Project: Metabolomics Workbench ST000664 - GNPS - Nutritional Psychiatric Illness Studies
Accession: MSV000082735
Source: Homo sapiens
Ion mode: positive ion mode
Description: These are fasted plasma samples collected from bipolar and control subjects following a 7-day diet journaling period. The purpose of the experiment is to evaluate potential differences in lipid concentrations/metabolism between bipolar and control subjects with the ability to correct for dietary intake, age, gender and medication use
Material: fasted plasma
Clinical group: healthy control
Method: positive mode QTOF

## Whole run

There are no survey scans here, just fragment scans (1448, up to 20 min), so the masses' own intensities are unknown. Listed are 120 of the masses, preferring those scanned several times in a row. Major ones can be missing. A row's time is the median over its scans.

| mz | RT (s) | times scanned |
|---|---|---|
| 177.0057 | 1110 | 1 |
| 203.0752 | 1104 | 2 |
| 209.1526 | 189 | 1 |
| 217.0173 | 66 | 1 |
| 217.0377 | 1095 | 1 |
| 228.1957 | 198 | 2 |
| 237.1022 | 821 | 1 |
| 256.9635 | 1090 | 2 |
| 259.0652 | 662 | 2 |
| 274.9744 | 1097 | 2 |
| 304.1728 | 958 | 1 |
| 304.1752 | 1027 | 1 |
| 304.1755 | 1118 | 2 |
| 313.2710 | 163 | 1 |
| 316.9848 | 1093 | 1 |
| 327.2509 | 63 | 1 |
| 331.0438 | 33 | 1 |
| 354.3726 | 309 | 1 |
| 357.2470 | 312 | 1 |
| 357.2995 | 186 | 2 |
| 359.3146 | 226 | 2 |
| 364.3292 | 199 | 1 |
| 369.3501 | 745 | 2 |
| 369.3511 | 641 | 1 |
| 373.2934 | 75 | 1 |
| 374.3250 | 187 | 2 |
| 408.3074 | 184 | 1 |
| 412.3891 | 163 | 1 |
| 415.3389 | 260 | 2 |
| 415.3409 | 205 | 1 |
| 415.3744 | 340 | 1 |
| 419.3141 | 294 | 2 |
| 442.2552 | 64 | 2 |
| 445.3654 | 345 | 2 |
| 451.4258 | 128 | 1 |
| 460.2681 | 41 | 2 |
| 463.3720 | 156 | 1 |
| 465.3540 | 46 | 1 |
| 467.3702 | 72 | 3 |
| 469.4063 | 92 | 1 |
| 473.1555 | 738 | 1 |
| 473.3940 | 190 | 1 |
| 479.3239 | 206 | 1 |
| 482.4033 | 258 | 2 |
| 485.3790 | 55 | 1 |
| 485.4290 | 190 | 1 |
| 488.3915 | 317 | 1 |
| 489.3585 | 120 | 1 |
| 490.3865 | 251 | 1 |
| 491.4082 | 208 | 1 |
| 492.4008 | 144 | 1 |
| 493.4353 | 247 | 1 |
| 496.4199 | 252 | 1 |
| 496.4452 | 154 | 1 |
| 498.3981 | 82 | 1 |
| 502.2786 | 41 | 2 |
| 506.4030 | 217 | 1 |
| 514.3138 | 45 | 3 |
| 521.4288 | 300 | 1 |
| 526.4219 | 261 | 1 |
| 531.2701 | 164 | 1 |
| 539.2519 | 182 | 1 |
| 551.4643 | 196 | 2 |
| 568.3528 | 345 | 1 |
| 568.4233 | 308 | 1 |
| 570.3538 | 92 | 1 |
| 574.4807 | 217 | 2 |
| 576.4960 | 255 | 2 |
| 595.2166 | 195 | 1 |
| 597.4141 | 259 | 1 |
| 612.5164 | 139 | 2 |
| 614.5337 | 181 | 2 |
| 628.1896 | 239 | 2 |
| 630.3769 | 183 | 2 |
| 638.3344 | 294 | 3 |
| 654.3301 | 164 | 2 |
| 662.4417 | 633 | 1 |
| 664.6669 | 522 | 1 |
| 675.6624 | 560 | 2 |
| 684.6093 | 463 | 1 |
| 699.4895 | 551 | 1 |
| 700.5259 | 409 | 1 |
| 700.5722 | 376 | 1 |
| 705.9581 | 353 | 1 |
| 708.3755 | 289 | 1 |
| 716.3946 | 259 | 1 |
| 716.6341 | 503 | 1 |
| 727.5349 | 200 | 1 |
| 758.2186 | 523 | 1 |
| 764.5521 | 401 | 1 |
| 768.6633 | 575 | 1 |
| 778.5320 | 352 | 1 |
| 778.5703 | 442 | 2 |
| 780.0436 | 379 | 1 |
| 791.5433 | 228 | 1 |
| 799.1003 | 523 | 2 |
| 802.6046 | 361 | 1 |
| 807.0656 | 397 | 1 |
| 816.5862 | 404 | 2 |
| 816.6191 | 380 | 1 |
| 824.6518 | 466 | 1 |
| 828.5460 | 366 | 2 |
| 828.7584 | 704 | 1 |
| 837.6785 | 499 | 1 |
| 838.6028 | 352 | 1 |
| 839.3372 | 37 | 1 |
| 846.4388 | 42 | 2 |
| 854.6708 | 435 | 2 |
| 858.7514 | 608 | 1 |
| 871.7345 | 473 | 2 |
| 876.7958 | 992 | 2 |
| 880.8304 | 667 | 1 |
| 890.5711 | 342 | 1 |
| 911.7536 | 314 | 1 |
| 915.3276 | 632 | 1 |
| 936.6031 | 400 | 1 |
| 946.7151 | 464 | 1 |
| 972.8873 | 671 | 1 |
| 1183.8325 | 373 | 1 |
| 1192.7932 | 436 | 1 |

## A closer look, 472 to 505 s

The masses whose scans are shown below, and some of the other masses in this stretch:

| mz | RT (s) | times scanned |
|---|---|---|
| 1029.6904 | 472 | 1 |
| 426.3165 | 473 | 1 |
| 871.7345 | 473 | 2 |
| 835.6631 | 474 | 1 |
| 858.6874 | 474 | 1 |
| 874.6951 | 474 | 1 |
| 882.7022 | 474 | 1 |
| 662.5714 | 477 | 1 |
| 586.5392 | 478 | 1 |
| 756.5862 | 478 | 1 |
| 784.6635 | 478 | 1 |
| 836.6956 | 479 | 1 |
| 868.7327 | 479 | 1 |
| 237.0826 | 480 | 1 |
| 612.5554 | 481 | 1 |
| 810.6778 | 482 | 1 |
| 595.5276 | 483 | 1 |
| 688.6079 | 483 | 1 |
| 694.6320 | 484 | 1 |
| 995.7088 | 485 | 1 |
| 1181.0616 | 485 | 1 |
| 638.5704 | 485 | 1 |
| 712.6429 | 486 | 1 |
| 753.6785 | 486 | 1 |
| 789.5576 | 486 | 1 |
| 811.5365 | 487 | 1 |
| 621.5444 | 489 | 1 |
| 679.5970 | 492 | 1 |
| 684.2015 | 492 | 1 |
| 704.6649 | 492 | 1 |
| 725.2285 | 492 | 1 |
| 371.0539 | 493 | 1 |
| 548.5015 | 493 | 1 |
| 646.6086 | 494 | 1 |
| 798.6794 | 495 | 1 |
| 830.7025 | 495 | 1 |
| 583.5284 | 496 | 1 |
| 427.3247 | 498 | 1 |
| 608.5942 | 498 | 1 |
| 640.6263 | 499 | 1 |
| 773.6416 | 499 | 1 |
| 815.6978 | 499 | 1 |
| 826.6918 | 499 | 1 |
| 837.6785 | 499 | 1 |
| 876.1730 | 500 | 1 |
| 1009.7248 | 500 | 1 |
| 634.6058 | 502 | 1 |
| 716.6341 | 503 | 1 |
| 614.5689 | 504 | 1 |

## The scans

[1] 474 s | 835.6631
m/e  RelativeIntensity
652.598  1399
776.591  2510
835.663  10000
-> Lipid SM 42:2;O2 (C47H93N2O6P, [M+Na]+); chains and positions are not fixed.
Annotated peaks: 776.591 C44H84NNaO6P+ (loss of C3H9N); 835.663 C47H93N2NaO6P+ precursor

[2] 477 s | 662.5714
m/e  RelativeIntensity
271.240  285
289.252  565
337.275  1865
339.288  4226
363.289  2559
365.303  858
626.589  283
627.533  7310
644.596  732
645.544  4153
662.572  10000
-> [M+NH4]+ of DG 38:4, C41H72O5 (rule-based lipid annotation).
Annotated peaks: 289.252 C20H33O+; 337.275 C21H37O3+; 339.288 C21H39O3+; 363.289 C23H39O3+; 365.303 C23H41O3+; 627.533 C41H71O4+ (loss of H2O + NH3); 645.544 C41H73O5+ (loss of NH3); 662.572 C41H76NO5+ precursor

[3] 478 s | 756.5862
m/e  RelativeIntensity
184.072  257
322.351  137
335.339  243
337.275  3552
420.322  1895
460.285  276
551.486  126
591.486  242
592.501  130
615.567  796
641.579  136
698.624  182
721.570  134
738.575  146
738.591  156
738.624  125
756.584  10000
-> Precursor ion composition C43H83NO7P+; no structure assigned.
Annotated peaks: 337.275 C21H37O3+; 420.322 C22H47NO4P+; 460.285 C23H43NO6P+; 756.584 C43H83NO7P+ precursor

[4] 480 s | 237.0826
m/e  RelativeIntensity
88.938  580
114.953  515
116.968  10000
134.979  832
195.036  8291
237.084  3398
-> Reads as inorganic or metal-containing ion.

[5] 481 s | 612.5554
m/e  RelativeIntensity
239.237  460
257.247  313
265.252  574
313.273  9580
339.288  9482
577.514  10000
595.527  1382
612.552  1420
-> DG 16:0_18:1, C37H70O5, [M+NH4]+; diacylglycerol by its class-specific fragments.
Annotated peaks: 239.237 C16H31O+; 265.252 C18H33O+; 313.273 C19H37O3+; 339.288 C21H39O3+; 595.527 C37H71O5+ (loss of NH3); 612.552 C37H74NO5+ precursor

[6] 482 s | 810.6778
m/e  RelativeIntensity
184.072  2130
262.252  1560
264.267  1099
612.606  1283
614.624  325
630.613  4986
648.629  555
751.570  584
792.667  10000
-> A weak lead: HexCer 42:2;O2, C48H91NO8, [M+H]+.
Annotated peaks: 262.252 C18H32N+; 264.267 C18H34N+; 630.613 C46H78+•; 648.629 C42H82NO3+ (loss of C6H10O5); 792.667 C48H90NO7+ (loss of H2O)

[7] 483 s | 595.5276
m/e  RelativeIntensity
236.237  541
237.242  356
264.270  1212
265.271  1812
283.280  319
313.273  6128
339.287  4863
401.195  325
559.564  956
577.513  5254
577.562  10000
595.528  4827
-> Appears at about the same time as scan 5, and the two masses fit one molecule, C37H70O5, as [M+NH4]+ there and [M+H]+ here. That would make the ion C37H71O5+.

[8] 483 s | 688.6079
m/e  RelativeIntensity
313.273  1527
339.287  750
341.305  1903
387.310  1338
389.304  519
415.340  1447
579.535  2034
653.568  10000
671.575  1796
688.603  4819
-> Likely formula C40H78O7 ([M+NH4]+, ion C40H82NO7+). Class: Glycerolipids.
Possible structures for C40H78O7 [M+NH4]+ (probability): CCCCCCCCCCCCCCCCCC(=O)OCC(COC(=O)CCCCCCCCCCCCCCC)OCC(O)CO: 0.11; CCCCCCCCCCCCCCCCCC(=O)OCC(CO)OC(CO)COC(=O)CCCCCCCCCCCCCCC: 0.03; other: 0.86
Annotated peaks: 313.273 C19H37O3+; 341.305 C21H41O3+; 387.310 C22H43O5+; 415.340 C24H47O5+; 579.535 C37H71O4+; 653.568 C40H77O6+ (loss of H2O + NH3); 688.603 C40H82NO7+ precursor

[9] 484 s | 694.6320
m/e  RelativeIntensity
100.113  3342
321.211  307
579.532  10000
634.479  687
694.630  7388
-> Ion formula probably C43H84NO5+.
Annotated peaks: 100.113 C6H14N+; 579.532 C37H71O4+ (loss of C6H13NO); 694.630 C43H84NO5+ precursor

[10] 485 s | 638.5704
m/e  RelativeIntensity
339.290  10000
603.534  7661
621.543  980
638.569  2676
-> Likely formula C39H72O5 ([M+NH4]+, ion C39H76NO5+).
Annotated peaks: 339.290 C21H39O3+; 603.534 C39H71O4+ (loss of H2O + NH3); 621.543 C39H73O5+ (loss of NH3); 638.569 C39H76NO5+ precursor

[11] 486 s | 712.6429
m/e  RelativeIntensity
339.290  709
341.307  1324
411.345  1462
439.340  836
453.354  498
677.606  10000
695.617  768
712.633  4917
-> Ion formula probably C43H86NO6+.
Annotated peaks: 339.290 C21H39O3+; 341.307 C21H41O3+; 411.345 C25H47O4+; 677.606 C43H81O5+ (loss of H2O + NH3); 695.617 C43H83O6+ (loss of NH3)

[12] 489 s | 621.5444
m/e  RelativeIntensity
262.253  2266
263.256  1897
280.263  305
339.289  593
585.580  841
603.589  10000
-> Elutes with scan 10, and the two masses fit one molecule, C39H72O5, as [M+NH4]+ there and [M+H]+ here. That would make the ion C39H73O5+.

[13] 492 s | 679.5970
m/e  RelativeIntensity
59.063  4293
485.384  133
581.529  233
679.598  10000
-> Ion formula probably C41H79N2O5+. This ion alone may not settle the call.

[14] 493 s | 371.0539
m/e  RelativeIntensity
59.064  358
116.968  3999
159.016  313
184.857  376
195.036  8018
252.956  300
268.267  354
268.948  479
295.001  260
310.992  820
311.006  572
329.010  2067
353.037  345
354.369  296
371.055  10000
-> Reads as metal adduct ion. This scan alone may not settle the call.

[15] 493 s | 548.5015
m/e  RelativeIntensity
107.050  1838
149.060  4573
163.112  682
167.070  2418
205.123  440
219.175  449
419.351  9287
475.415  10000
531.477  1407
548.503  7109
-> Composition C35H66NO3+; not identified further. Class: Fatty Acyls.
Annotated peaks: 107.050 C7H7O+; 149.060 C9H9O2+; 163.112 C11H15O+; 167.070 C9H11O3+; 205.123 C13H17O2+; 219.175 C15H23O+; 419.351 C27H47O3+ (loss of C8H19N); 475.415 C31H55O3+ (loss of C4H11N); 531.477 C35H63O3+ (loss of NH3); 548.503 C35H66NO3+ precursor

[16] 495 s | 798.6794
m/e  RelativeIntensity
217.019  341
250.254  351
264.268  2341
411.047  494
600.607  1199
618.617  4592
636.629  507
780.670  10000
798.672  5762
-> Level 4: C47H91NO8 | [M+H]+.
Annotated peaks: 264.268 C18H34N+; 600.607 C41H78NO+ (loss of C6H14O7); 618.617 C41H80NO2+ (loss of C6H12O6); 636.629 C41H82NO3+ (loss of C6H10O5); 780.670 C47H90NO7+ (loss of H2O)

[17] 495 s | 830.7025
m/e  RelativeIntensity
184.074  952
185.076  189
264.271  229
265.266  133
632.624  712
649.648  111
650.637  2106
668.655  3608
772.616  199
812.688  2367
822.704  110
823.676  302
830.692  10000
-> Likely formula C48H95NO9 ([M+H]+, ion C48H96NO9+).
Annotated peaks: 264.271 C18H34N+; 632.624 C46H80+•; 650.637 C46H82O+•; 668.655 C42H86NO4+ (loss of C6H10O5)

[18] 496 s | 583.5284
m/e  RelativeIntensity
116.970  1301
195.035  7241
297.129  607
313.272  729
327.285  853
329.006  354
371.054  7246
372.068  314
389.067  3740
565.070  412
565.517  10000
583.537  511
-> Ion formula probably C36H71O5+.

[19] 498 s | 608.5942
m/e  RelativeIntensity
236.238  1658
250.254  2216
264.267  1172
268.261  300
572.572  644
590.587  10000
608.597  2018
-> A weak lead: Cer 39:1;O2, C39H77NO3, [M+H]+.
Annotated peaks: 236.238 C16H30N+; 250.254 C17H32N+; 264.267 C18H34N+; 590.587 C39H76NO2+ (loss of H2O); 608.597 C39H78NO3+ precursor

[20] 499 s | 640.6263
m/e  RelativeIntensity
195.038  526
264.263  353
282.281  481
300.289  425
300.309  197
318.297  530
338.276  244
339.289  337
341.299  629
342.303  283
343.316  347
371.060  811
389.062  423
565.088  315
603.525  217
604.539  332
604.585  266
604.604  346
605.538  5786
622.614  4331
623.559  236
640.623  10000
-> Ion formula probably C40H82NO4+. This scan alone may not settle the call.

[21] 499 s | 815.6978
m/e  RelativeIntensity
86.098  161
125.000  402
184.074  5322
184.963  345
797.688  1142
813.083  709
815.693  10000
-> Lipid: SM 42:1;O2 (C47H95N2O6P, [M+H]+).
Annotated peaks: 125.000 C2H6O4P+; 184.074 C5H15NO4P+; 797.688 C47H94N2O5P+ (loss of H2O); 815.693 C47H96N2O6P+ precursor

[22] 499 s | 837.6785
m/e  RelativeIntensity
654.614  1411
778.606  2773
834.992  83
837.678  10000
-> Elutes with scan 21, and together they fit one molecule, C47H95N2O6P, as [M+H]+ there and [M+Na]+ here. Likely the lipid SM 42:1;O2 (C47H95N2O6P, [M+Na]+).
Annotated peaks: 778.606 C44H86NNaO6P+ (loss of C3H9N); 837.678 C47H95N2NaO6P+ precursor

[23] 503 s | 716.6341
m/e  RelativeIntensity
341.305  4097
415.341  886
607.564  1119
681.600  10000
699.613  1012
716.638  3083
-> Likely formula C42H82O7 ([M+NH4]+, ion C42H86NO7+).
Possible structures for C42H82O7 [M+NH4]+ (probability): CCCCCCCCCCCCCCCCCC(=O)OCC(O)COCC(O)COC(=O)CCCCCCCCCCCCCCCCC: 0.12; CCCCCCCCCCCCCCCCCC(=O)OCC(COCC(O)CO)OC(=O)CCCCCCCCCCCCCCCCC: 0.07; CCCCCCCCCCCCCCCCCC(=O)OC(CO)COCC(CO)OC(=O)CCCCCCCCCCCCCCCCC: 0.06; CCCCCCCCCCCCCCCCCC(=O)OCC(O)COCC(CO)OC(=O)CCCCCCCCCCCCCCCCC: 0.04; CCCCCCCCCCCCCCCCCC(=O)OCC(COC(=O)CCCCCCCCCCCCCCCCC)OCC(O)CO (in silico): 0.03; other: 0.68
Annotated peaks: 341.305 C21H41O3+; 415.341 C24H47O5+; 607.564 C39H75O4+; 681.600 C42H81O6+ (loss of H2O + NH3); 699.613 C42H83O7+ (loss of NH3); 716.638 C42H86NO7+ precursor

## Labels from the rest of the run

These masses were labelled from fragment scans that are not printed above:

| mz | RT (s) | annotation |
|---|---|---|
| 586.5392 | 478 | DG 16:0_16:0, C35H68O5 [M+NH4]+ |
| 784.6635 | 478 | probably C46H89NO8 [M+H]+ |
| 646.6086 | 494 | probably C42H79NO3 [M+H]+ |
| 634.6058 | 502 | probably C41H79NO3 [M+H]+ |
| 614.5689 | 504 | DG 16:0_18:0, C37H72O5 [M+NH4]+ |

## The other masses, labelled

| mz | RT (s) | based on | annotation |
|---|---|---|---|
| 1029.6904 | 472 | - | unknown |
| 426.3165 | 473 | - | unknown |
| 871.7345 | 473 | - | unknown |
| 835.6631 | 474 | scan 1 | SM 42:2;O2, C47H93N2O6P [M+Na]+ |
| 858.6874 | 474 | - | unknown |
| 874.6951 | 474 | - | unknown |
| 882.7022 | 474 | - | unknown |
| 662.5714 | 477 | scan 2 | DG 38:4, C41H72O5 [M+NH4]+ |
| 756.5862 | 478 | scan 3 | C43H83NO7P+ |
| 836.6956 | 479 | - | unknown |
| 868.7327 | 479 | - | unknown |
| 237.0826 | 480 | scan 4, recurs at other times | probably an inorganic or metal-containing ion (perhaps background, or a peak's tail) |
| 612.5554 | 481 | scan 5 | DG 16:0_18:1, C37H70O5 [M+NH4]+ |
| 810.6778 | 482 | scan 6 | tentatively HexCer 42:2;O2, C48H91NO8 [M+H]+ |
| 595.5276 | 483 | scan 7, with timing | probably [M+H]+ of the molecule that gives 612.5554 (DG 16:0_18:1) |
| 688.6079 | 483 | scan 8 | probably C40H78O7 [M+NH4]+ |
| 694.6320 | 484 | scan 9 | tentatively C43H84NO5+ |
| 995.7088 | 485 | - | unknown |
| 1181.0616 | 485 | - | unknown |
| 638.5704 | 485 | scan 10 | probably C39H72O5 [M+NH4]+ |
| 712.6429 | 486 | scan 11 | tentatively C43H86NO6+ |
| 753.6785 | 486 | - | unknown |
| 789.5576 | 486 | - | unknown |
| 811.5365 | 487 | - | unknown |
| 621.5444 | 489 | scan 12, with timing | probably [M+H]+ of the molecule that gives 638.5704 (C39H72O5) |
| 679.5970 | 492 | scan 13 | tentatively C41H79N2O5+ |
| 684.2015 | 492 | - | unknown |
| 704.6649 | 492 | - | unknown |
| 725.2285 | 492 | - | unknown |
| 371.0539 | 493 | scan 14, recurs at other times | probably a metal adduct ion (perhaps background, or a peak's tail) |
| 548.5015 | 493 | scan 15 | C35H66NO3+ |
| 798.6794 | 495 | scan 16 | probably C47H91NO8 [M+H]+ |
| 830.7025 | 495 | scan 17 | probably C48H95NO9 [M+H]+ |
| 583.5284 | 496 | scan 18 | tentatively C36H71O5+ |
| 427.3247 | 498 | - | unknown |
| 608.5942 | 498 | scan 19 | tentatively Cer 39:1;O2, C39H77NO3 [M+H]+ |
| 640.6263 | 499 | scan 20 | tentatively C40H82NO4+ |
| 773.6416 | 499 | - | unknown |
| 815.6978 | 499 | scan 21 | SM 42:1;O2, C47H95N2O6P [M+H]+ |
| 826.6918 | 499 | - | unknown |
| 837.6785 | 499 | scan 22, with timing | probably [M+Na]+ of the molecule that gives 815.6978 (SM 42:1;O2) |
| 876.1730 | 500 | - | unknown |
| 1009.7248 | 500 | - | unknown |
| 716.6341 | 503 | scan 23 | probably C42H82O7 [M+NH4]+ |

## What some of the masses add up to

- At 481 s, 2 masses probably come from one molecule, DG 16:0_18:1 (C37H70O5): 612.5554 [M+NH4]+ and 595.5276 [M+H]+.
- At 485 s, 2 masses probably come from one molecule, C39H72O5: 638.5704 [M+NH4]+ and 621.5444 [M+H]+.
- At 499 s, 2 masses probably come from one molecule, SM 42:1;O2 (C47H95N2O6P): 815.6978 [M+H]+ and 837.6785 [M+Na]+.